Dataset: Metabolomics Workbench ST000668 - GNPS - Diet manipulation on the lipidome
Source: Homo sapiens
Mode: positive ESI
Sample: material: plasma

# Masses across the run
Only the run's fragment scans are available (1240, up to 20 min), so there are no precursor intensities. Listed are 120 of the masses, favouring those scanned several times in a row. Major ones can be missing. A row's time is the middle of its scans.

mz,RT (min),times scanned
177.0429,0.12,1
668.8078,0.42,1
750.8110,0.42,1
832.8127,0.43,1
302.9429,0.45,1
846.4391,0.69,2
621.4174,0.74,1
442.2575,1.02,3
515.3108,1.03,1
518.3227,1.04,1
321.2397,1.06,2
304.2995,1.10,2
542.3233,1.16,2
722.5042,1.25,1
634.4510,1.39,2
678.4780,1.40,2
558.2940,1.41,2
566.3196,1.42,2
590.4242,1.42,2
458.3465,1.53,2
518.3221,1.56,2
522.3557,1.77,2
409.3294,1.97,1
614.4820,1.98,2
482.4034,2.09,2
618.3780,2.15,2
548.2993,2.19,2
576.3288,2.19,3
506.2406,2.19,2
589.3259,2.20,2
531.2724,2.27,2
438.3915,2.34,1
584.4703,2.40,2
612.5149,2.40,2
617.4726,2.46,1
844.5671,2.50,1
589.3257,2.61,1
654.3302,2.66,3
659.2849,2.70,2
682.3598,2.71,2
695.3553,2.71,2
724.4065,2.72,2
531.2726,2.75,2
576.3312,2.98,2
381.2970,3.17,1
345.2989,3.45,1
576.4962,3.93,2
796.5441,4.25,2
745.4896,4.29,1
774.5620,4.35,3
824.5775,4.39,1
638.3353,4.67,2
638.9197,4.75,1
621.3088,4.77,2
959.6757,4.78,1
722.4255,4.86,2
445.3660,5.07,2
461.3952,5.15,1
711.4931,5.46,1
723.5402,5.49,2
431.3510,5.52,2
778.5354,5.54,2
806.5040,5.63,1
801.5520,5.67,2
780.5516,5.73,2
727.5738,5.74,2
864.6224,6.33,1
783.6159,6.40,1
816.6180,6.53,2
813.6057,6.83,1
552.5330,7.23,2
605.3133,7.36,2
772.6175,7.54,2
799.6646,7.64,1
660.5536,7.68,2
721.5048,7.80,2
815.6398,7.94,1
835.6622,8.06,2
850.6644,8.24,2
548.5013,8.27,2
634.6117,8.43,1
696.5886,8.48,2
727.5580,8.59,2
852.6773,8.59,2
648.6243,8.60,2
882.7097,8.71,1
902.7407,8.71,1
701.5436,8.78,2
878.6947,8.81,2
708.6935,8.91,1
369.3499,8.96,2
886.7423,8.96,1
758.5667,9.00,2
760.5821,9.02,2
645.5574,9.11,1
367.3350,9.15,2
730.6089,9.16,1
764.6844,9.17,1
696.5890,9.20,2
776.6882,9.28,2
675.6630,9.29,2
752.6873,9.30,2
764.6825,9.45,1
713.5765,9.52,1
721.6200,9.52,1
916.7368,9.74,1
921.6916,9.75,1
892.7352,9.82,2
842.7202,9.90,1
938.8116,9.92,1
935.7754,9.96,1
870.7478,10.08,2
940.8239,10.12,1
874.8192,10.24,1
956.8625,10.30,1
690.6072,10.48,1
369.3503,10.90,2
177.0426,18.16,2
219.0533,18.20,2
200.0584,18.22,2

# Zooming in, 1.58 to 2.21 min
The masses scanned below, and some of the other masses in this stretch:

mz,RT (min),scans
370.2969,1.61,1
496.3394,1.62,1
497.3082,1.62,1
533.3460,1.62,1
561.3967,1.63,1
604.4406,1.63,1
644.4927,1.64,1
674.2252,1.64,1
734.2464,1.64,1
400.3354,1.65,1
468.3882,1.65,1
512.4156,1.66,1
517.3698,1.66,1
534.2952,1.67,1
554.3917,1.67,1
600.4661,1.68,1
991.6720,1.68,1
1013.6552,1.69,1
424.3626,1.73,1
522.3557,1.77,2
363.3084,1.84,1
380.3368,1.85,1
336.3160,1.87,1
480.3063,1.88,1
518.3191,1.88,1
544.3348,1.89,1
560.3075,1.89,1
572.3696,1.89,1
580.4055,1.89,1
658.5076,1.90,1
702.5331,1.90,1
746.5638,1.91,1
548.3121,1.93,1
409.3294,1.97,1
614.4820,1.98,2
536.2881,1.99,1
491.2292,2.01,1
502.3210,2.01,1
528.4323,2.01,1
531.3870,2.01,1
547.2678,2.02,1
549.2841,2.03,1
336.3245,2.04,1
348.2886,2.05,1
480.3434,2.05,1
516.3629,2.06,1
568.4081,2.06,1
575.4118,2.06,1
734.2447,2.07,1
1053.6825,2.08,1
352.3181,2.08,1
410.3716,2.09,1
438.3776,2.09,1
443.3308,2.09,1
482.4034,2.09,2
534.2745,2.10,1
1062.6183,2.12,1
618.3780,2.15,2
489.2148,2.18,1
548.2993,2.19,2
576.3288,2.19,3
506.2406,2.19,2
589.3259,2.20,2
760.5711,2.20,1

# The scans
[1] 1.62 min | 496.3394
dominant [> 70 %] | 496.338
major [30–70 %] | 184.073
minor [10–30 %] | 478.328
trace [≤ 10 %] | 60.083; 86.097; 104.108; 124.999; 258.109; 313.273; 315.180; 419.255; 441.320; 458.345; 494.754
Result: Fragments are those of a lysophosphatidylcholine. Mass fits LPC 16:0, C24H50NO7P, as [M+H]+.
Peaks:
- 496.338 precursor
- 478.328 C24H49NO6P+ (loss of H2O)
- 313.273 C19H37O3+ (loss of C5H14NO4P)
- 184.073 C5H15NO4P+
- 124.999 C2H6O4P+
- 104.108 C5H14NO+
- 86.097 C5H12N+

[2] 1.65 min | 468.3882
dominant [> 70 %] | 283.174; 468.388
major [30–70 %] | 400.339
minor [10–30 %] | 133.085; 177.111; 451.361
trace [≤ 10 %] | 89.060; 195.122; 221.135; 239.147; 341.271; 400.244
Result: The ion is C24H54NO7+. Class: Organooxygen compounds.
Peaks:
- 468.388 precursor
- 451.361 C24H51O7+ (loss of NH3)
- 400.339 C23H46NO4+
- 283.174 C12H27O7+ (loss of C12H27N)

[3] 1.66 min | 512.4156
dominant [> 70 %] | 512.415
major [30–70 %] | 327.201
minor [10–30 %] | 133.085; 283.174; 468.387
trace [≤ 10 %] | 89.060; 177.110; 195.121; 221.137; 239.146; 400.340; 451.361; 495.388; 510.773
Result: C26H58NO8+; most likely C26H54O8 as [M+NH4]+. No structure assigned. Class: Organooxygen compounds.
Peaks:
- 512.415 precursor
- 495.388 C26H55O8+ (loss of NH3)
- 451.361 C24H51O7+ (loss of C2H7NO)
- 400.340 C23H46NO4+
- 327.201 C14H31O8+ (loss of C12H27N)
- 283.174 C12H27O7+
- 177.110 C8H17O4+
- 133.085 C6H13O3+
- 89.060 C4H9O2+
Candidates for C26H54O8 [M+NH4]+, with the chance of each:
- 18% Dodecylheptaglycol, CCCCCCCCCCCCOCCOCCOCCOCCOCCOCCOCCO
- 7% CCCCCCCCCCC(C)OCCOCCOCCOCCOCCOCCOCCO (in silico)
- 6% CCCCCCCC(CCCC)OCCOCCOCCOCCOCCOCCOCCO
- 69% other

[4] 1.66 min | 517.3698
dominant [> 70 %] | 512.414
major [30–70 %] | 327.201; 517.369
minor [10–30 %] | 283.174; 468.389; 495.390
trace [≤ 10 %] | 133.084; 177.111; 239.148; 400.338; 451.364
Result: Comes out with scan 3, and together they fit one molecule, C26H54O8, as [M+NH4]+ there and [M+Na]+ here. The ion is then C26H54NaO8+.

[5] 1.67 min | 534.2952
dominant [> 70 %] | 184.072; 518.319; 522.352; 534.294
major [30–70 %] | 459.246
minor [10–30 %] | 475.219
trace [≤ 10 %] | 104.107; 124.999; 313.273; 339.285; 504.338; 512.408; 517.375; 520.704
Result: Elutes with scan 1, and the two masses fit one molecule, C24H50NO7P, as [M+H]+ there and [M+K]+ here. The ion is then C24H50KNO7P+.

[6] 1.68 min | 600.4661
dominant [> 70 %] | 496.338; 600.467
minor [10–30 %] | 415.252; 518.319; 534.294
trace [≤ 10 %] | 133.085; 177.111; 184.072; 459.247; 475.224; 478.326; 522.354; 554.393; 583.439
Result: The ion is C30H66NO10+.

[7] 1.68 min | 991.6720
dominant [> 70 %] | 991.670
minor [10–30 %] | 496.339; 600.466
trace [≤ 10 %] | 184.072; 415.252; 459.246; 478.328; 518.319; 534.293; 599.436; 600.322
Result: Comes out with scan 1, and together they fit one molecule, C24H50NO7P, as [M+H]+ there and [2M+H]+ here. A weak lead: LPC 16:0, C24H50NO7P, [2M+H]+. This ion alone may not settle the call.
Peaks:
- 991.670 precursor
- 184.072 C5H15NO4P+

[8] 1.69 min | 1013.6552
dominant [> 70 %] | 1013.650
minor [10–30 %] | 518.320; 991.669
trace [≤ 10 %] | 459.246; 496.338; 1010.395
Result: Elutes with scan 1, and the two masses fit one molecule, C24H50NO7P, as [M+H]+ there and [2M+Na]+ here. The ion is then C48H100N2NaO14P2+.

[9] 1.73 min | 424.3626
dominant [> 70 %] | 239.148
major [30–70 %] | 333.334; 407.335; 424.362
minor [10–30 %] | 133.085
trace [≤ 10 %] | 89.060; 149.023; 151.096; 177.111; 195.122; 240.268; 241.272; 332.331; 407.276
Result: [M+NH4]+ of C22H46O6; probably Laureth-5, CCCCCCCCCCCCOCCOCCOCCOCCOCCO or a near isomer. Class: Organooxygen compounds.
Peaks:
- 424.362 precursor
- 407.335 C22H47O6+ (loss of NH3)
- 239.148 C10H23O6+ (loss of C12H27N)

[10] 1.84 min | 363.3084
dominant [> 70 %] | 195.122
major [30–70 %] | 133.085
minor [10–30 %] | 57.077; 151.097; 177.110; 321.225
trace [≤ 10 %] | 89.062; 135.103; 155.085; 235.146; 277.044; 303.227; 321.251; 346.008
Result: [M+H]+ of C20H42O5; a weak lead is 3,6,9,12-Tetraoxatetracosan-1-ol, CCCCCCCCCCCCOCCOCCOCCOCCO or something close to it. Class: Organooxygen compounds. This scan alone may not settle the call.
Peaks:
- 195.122 C8H19O5+ (loss of C12H24)
Candidates for C20H42O5 [M+H]+, with the chance of each:
- 26% 3,6,9,12-Tetraoxatetracosan-1-ol, CCCCCCCCCCCCOCCOCCOCCOCCO
- 74% other

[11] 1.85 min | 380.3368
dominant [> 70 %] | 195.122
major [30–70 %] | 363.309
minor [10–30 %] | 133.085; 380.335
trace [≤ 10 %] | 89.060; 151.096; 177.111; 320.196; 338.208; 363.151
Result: Appears at about the same time as scan 10, and the two masses fit one molecule, C20H42O5, as [M+H]+ there and [M+NH4]+ here. [M+NH4]+ of C20H42O5; probably 3,6,9,12-Tetraoxatetracosan-1-ol, CCCCCCCCCCCCOCCOCCOCCOCCO or a near isomer. Class: Organooxygen compounds.
Peaks:
- 380.335 precursor
- 363.309 C20H43O5+ (loss of NH3)
- 195.122 C8H19O5+ (loss of C12H27N)

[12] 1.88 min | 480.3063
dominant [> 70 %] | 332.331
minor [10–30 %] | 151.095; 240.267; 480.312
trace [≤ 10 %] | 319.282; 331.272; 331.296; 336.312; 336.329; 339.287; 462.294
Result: The ion is C23H47NO7P+. This scan alone may not settle the call.

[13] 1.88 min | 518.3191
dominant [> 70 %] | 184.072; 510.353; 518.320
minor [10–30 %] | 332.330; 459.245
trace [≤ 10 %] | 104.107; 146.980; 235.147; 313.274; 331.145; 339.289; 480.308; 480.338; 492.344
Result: The ion is C24H50NNaO7P+. Class: Glycerophospholipids.
Peaks:
- 518.320 precursor
- 459.245 C21H41NaO7P+ (loss of C3H9N)
- 332.330 C23H42N+
- 235.147 C18H19+

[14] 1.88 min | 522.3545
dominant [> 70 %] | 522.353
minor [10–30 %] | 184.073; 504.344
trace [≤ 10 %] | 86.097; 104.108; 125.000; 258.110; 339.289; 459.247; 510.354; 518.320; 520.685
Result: Fragments are those of a lysophosphatidylcholine. Mass fits LPC 18:1, C26H52NO7P, as [M+H]+.
Peaks:
- 522.353 precursor
- 504.344 C26H51NO6P+ (loss of H2O)
- 339.289 C21H39O3+ (loss of C5H14NO4P)
- 184.073 C5H15NO4P+
- 104.108 C5H14NO+

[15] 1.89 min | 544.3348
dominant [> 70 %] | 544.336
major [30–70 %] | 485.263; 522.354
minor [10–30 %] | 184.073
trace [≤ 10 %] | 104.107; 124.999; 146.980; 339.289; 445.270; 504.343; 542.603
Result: The ion is C26H52NNaO7P+. Class: Glycerophospholipids.
Peaks:
- 544.336 precursor
- 485.263 C23H43NaO7P+ (loss of C3H9N)
- 339.289 C21H39O3+
- 104.107 C5H14NO+

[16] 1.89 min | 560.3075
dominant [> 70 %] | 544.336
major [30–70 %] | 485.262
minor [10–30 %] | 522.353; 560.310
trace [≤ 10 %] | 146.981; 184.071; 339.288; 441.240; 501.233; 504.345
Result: The ion is C26H52KNO7P+. This ion alone may not settle the call. Some main peaks are unassigned, so the spectrum may be mixed.

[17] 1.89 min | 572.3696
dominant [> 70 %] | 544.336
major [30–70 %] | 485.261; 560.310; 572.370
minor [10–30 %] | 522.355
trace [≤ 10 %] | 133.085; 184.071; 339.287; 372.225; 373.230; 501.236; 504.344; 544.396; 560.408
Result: C30H55NO7P+; most likely C30H54NO7P as [M+H]+. No structure assigned. Class: Glycerophospholipids.
Peaks:
- 572.370 precursor
- 544.336 C28H51NO7P+ (loss of C2H4)
- 522.355 C26H53NO7P+ (loss of C4H2)

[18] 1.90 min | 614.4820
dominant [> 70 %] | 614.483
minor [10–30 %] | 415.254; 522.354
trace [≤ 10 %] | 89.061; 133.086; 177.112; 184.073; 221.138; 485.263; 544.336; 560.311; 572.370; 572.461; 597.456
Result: C31H68NO10+; most likely C31H64O10 as [M+NH4]+. No structure assigned. This scan alone may not settle the call.
Peaks:
- 614.483 precursor
- 597.456 C31H65O10+ (loss of NH3)
- 415.254 C18H39O10+ (loss of C13H29N)
- 221.138 C10H21O5+
- 177.112 C8H17O4+
- 133.086 C6H13O3+
Candidates for C31H64O10 [M+NH4]+, with the chance of each:
- 6% CCCCCCCCCCCC(C)OCCOCCOCCOCCOCCOCCOCCOCCOCCO (in silico)
- 5% CCCCCCCCCCCCCOCCOCCOCCOCCOCCOCCOCCOCCOCCO
- 3% CCCCCCCC(CCCCC)OCCOCCOCCOCCOCCOCCOCCOCCOCCO
- 3% CC(C)CCCCCCCCCCOCCOCCOCCOCCOCCOCCOCCOCCOCCO
- 83% other

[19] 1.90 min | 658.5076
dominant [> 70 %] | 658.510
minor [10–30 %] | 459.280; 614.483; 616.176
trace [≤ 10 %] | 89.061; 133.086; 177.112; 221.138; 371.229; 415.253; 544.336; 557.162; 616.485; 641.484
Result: Tentative composition C33H72NO11+. This scan alone may not settle the call.

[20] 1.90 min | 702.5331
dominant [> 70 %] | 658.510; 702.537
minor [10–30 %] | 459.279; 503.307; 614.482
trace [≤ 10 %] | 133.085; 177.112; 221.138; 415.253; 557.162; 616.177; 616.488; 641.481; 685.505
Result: Tentative composition C35H76NO12+. This spectrum alone may not be enough to confirm it.

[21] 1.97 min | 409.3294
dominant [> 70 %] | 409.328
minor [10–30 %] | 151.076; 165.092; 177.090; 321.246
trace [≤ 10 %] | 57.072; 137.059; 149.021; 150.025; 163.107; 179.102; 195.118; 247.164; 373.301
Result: Tentative composition C25H45O4+.

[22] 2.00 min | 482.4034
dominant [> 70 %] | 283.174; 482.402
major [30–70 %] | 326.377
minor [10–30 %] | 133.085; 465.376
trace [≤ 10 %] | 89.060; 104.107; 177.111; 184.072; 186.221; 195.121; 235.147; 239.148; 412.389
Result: The ion is C25H56NO7+. Class: Organooxygen compounds.
Peaks:
- 482.402 precursor
- 465.376 C25H53O7+ (loss of NH3)
- 326.377 C22H48N+ (loss of C3H8O7)
- 283.174 C12H27O7+ (loss of C13H29N)
- 186.221 C12H28N+

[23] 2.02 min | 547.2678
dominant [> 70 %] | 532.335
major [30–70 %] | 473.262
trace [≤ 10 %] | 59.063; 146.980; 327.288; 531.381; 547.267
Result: Tentative composition C25H45N2O7P2+. This ion alone may not settle the call. Some main peaks are unassigned, so the spectrum may be mixed.

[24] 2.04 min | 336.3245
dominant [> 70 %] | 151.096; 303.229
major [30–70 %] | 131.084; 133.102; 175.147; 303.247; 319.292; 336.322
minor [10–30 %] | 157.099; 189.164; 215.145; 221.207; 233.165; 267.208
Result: Unknown.

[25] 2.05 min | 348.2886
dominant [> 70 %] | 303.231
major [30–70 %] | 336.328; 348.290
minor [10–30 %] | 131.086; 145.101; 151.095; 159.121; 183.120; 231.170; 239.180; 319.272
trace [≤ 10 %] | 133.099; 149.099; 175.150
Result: Tentative composition C22H38NO2+. This scan alone may not settle the call.
Peaks:
- 348.290 precursor
- 303.231 C20H31O2+ (loss of C2H7N)
- 145.101 C11H13+
- 131.086 C10H11+

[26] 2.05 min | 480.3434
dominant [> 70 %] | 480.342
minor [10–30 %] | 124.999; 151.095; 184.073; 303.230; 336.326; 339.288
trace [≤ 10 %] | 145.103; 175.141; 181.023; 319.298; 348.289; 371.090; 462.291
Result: A weak lead: LPC O-16:1, C24H50NO6P, [M+H]+.
Peaks:
- 480.342 precursor
- 348.289 C22H38NO2+
- 339.288 C21H39O3+
- 336.326 C22H42NO+
- 319.298 C22H39O+
- 184.073 C5H15NO4P+
- 124.999 C2H6O4P+

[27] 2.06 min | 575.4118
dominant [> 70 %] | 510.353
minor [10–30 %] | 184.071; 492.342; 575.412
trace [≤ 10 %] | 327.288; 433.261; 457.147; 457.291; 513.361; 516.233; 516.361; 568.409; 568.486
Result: C29H60NaO9+; most likely C29H60O9 as [M+Na]+. No structure assigned. This ion alone may not settle the call.

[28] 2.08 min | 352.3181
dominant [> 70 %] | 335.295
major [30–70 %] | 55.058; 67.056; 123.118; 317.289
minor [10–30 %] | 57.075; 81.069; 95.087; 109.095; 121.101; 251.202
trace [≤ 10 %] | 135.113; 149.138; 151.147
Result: By mass alone: 151.147 C11H19+, 121.101 C9H13+, 81.069 C6H9+.

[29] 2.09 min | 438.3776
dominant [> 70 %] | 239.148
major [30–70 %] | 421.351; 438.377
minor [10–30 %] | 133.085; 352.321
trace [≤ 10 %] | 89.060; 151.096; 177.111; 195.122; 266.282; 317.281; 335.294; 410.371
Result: C23H52NO6+; most likely C23H48O6 as [M+NH4]+. No structure assigned. Class: Organooxygen compounds.
Peaks:
- 438.377 precursor
- 421.351 C23H49O6+ (loss of NH3)
- 352.321 C22H42NO2+
- 335.294 C22H39O2+
- 239.148 C10H23O6+ (loss of C13H29N)
Candidates for C23H48O6 [M+NH4]+, with the chance of each:
- 20% 2-[2-[2-[2-(2-tridecoxyethoxy)ethoxy]ethoxy]ethoxy]ethanol, CCCCCCCCCCCCCOCCOCCOCCOCCOCCO
- 8% CCCCCCCCCCCC(C)OCCOCCOCCOCCOCCO (in silico)
- 3% CC(C)CC(C)CCCC(C)CCOCCOCCOCCOCCOCCO
- 69% other

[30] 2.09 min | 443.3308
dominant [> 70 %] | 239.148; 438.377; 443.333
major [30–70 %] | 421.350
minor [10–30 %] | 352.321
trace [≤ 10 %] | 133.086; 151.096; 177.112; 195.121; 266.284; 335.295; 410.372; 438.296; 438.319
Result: Elutes with scan 29, and together they fit one molecule, C23H48O6, as [M+NH4]+ there and [M+Na]+ here. That would make the ion C23H48NaO6+.

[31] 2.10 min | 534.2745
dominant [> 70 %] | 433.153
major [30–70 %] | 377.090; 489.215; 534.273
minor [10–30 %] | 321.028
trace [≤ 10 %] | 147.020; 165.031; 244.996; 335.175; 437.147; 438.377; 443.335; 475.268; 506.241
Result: Mass differences fit C2H7N to 489.215. Tentative formulas, best first: C29H41KN3O4+, score 0.45.

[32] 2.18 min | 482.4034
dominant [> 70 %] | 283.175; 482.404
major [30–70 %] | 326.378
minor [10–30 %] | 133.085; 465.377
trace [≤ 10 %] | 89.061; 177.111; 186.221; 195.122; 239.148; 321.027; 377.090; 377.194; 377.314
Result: The ion is C25H56NO7+. Class: Organooxygen compounds.
Peaks:
- 482.404 precursor
- 465.377 C25H53O7+ (loss of NH3)
- 326.378 C22H48N+ (loss of C3H8O7)
- 283.175 C12H27O7+ (loss of C13H29N)

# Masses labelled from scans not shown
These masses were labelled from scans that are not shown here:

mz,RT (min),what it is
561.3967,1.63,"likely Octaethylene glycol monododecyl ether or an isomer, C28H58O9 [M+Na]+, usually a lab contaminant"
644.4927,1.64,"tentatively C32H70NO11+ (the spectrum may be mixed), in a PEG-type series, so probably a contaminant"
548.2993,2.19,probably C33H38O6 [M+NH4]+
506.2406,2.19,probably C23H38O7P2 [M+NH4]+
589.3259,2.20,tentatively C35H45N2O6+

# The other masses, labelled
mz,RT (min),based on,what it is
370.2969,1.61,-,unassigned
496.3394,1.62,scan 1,"LPC 16:0, C24H50NO7P [M+H]+"
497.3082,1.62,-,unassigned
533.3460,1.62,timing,"probably [M+K]+ of the molecule that gives 512.4156 (C26H54O8), in a PEG-type series, so probably a contaminant"
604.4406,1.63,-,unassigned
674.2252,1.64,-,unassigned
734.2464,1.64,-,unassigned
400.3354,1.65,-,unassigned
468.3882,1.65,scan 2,"C24H54NO7+, in a PEG-type series, so probably a contaminant"
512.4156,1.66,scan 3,"probably C26H54O8 [M+NH4]+, in a PEG-type series, so probably a contaminant"
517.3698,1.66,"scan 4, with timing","probably [M+Na]+ of the molecule that gives 512.4156 (C26H54O8), in a PEG-type series, so probably a contaminant"
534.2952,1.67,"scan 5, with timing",probably [M+K]+ of the molecule that gives 496.3394 (LPC 16:0)
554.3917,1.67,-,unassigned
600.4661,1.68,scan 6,"probably C30H66NO10+, in a PEG-type series, so probably a contaminant"
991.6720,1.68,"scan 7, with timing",probably [2M+H]+ of the molecule that gives 496.3394 (LPC 16:0)
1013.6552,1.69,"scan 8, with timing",probably [2M+Na]+ of the molecule that gives 496.3394 (LPC 16:0)
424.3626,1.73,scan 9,"likely Laureth-5 or an isomer, C22H46O6 [M+NH4]+, usually a lab contaminant"
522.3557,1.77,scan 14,"LPC 18:1, C26H52NO7P [M+H]+"
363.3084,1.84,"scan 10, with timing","probably [M+H]+ of the molecule that gives 380.3368 (likely 3,6,9,12-Tetraoxatetracosan-1-ol or an isomer), usually a lab contaminant"
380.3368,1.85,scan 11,"likely 3,6,9,12-Tetraoxatetracosan-1-ol or an isomer, C20H42O5 [M+NH4]+, usually a lab contaminant"
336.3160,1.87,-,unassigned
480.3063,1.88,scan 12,probably C23H47NO7P+
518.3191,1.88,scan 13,C24H50NNaO7P+
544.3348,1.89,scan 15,C26H52NNaO7P+
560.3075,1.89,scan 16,probably C26H52KNO7P+ (the spectrum may be mixed)
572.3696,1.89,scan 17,probably C30H54NO7P [M+H]+
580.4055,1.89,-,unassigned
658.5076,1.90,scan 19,tentatively C33H72NO11+
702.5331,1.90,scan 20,tentatively C35H76NO12+
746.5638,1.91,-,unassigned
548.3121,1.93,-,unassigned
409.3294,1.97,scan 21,tentatively C25H45O4+
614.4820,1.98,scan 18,probably C31H64O10 [M+NH4]+
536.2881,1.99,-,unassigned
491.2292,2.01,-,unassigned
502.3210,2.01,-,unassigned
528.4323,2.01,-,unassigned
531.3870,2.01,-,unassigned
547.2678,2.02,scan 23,tentatively C25H45N2O7P2+ (the spectrum may be mixed)
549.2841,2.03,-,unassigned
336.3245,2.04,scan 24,unassigned
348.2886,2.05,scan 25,tentatively C22H38NO2+
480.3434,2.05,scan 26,"tentatively LPC O-16:1, C24H50NO6P [M+H]+"
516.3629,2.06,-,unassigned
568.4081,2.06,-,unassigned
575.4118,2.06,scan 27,probably C29H60O9 [M+Na]+
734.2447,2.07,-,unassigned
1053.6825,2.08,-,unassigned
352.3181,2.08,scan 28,unassigned
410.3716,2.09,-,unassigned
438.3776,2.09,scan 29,probably C23H48O6 [M+NH4]+
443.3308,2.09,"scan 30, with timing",probably [M+Na]+ of the molecule that gives 438.3776 (C23H48O6)
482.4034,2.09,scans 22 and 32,C25H56NO7+
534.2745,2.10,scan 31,unassigned
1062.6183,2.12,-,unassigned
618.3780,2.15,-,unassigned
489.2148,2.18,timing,probably [M+H]+ of the molecule that gives 506.2406 (C23H38O7P2)
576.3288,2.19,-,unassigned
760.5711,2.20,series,"probably an ethoxylated polymer, in a series with steps of C2H4O"

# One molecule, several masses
- At 1.62 min, 4 masses probably come from one molecule, LPC 16:0 (C24H50NO7P): 496.3394 [M+H]+, 534.2952 [M+K]+, 991.6720 [2M+H]+ and 1013.6552 [2M+Na]+.
- At 1.66 min, 3 masses probably come from one molecule, C26H54O8, in a PEG-type series, so probably a contaminant: 512.4156 [M+NH4]+, 517.3698 [M+Na]+ and 533.3460 [M+K]+.
- At 1.85 min, 2 masses probably come from one molecule, likely 3,6,9,12-Tetraoxatetracosan-1-ol or an isomer (C20H42O5), usually a lab contaminant: 380.3368 [M+NH4]+ and 363.3084 [M+H]+.
- At 2.09 min, 2 masses probably come from one molecule, C23H48O6: 438.3776 [M+NH4]+ and 443.3308 [M+Na]+.
- At 2.19 min, 2 masses probably come from one molecule, C23H38O7P2: 506.2406 [M+NH4]+ and 489.2148 [M+H]+.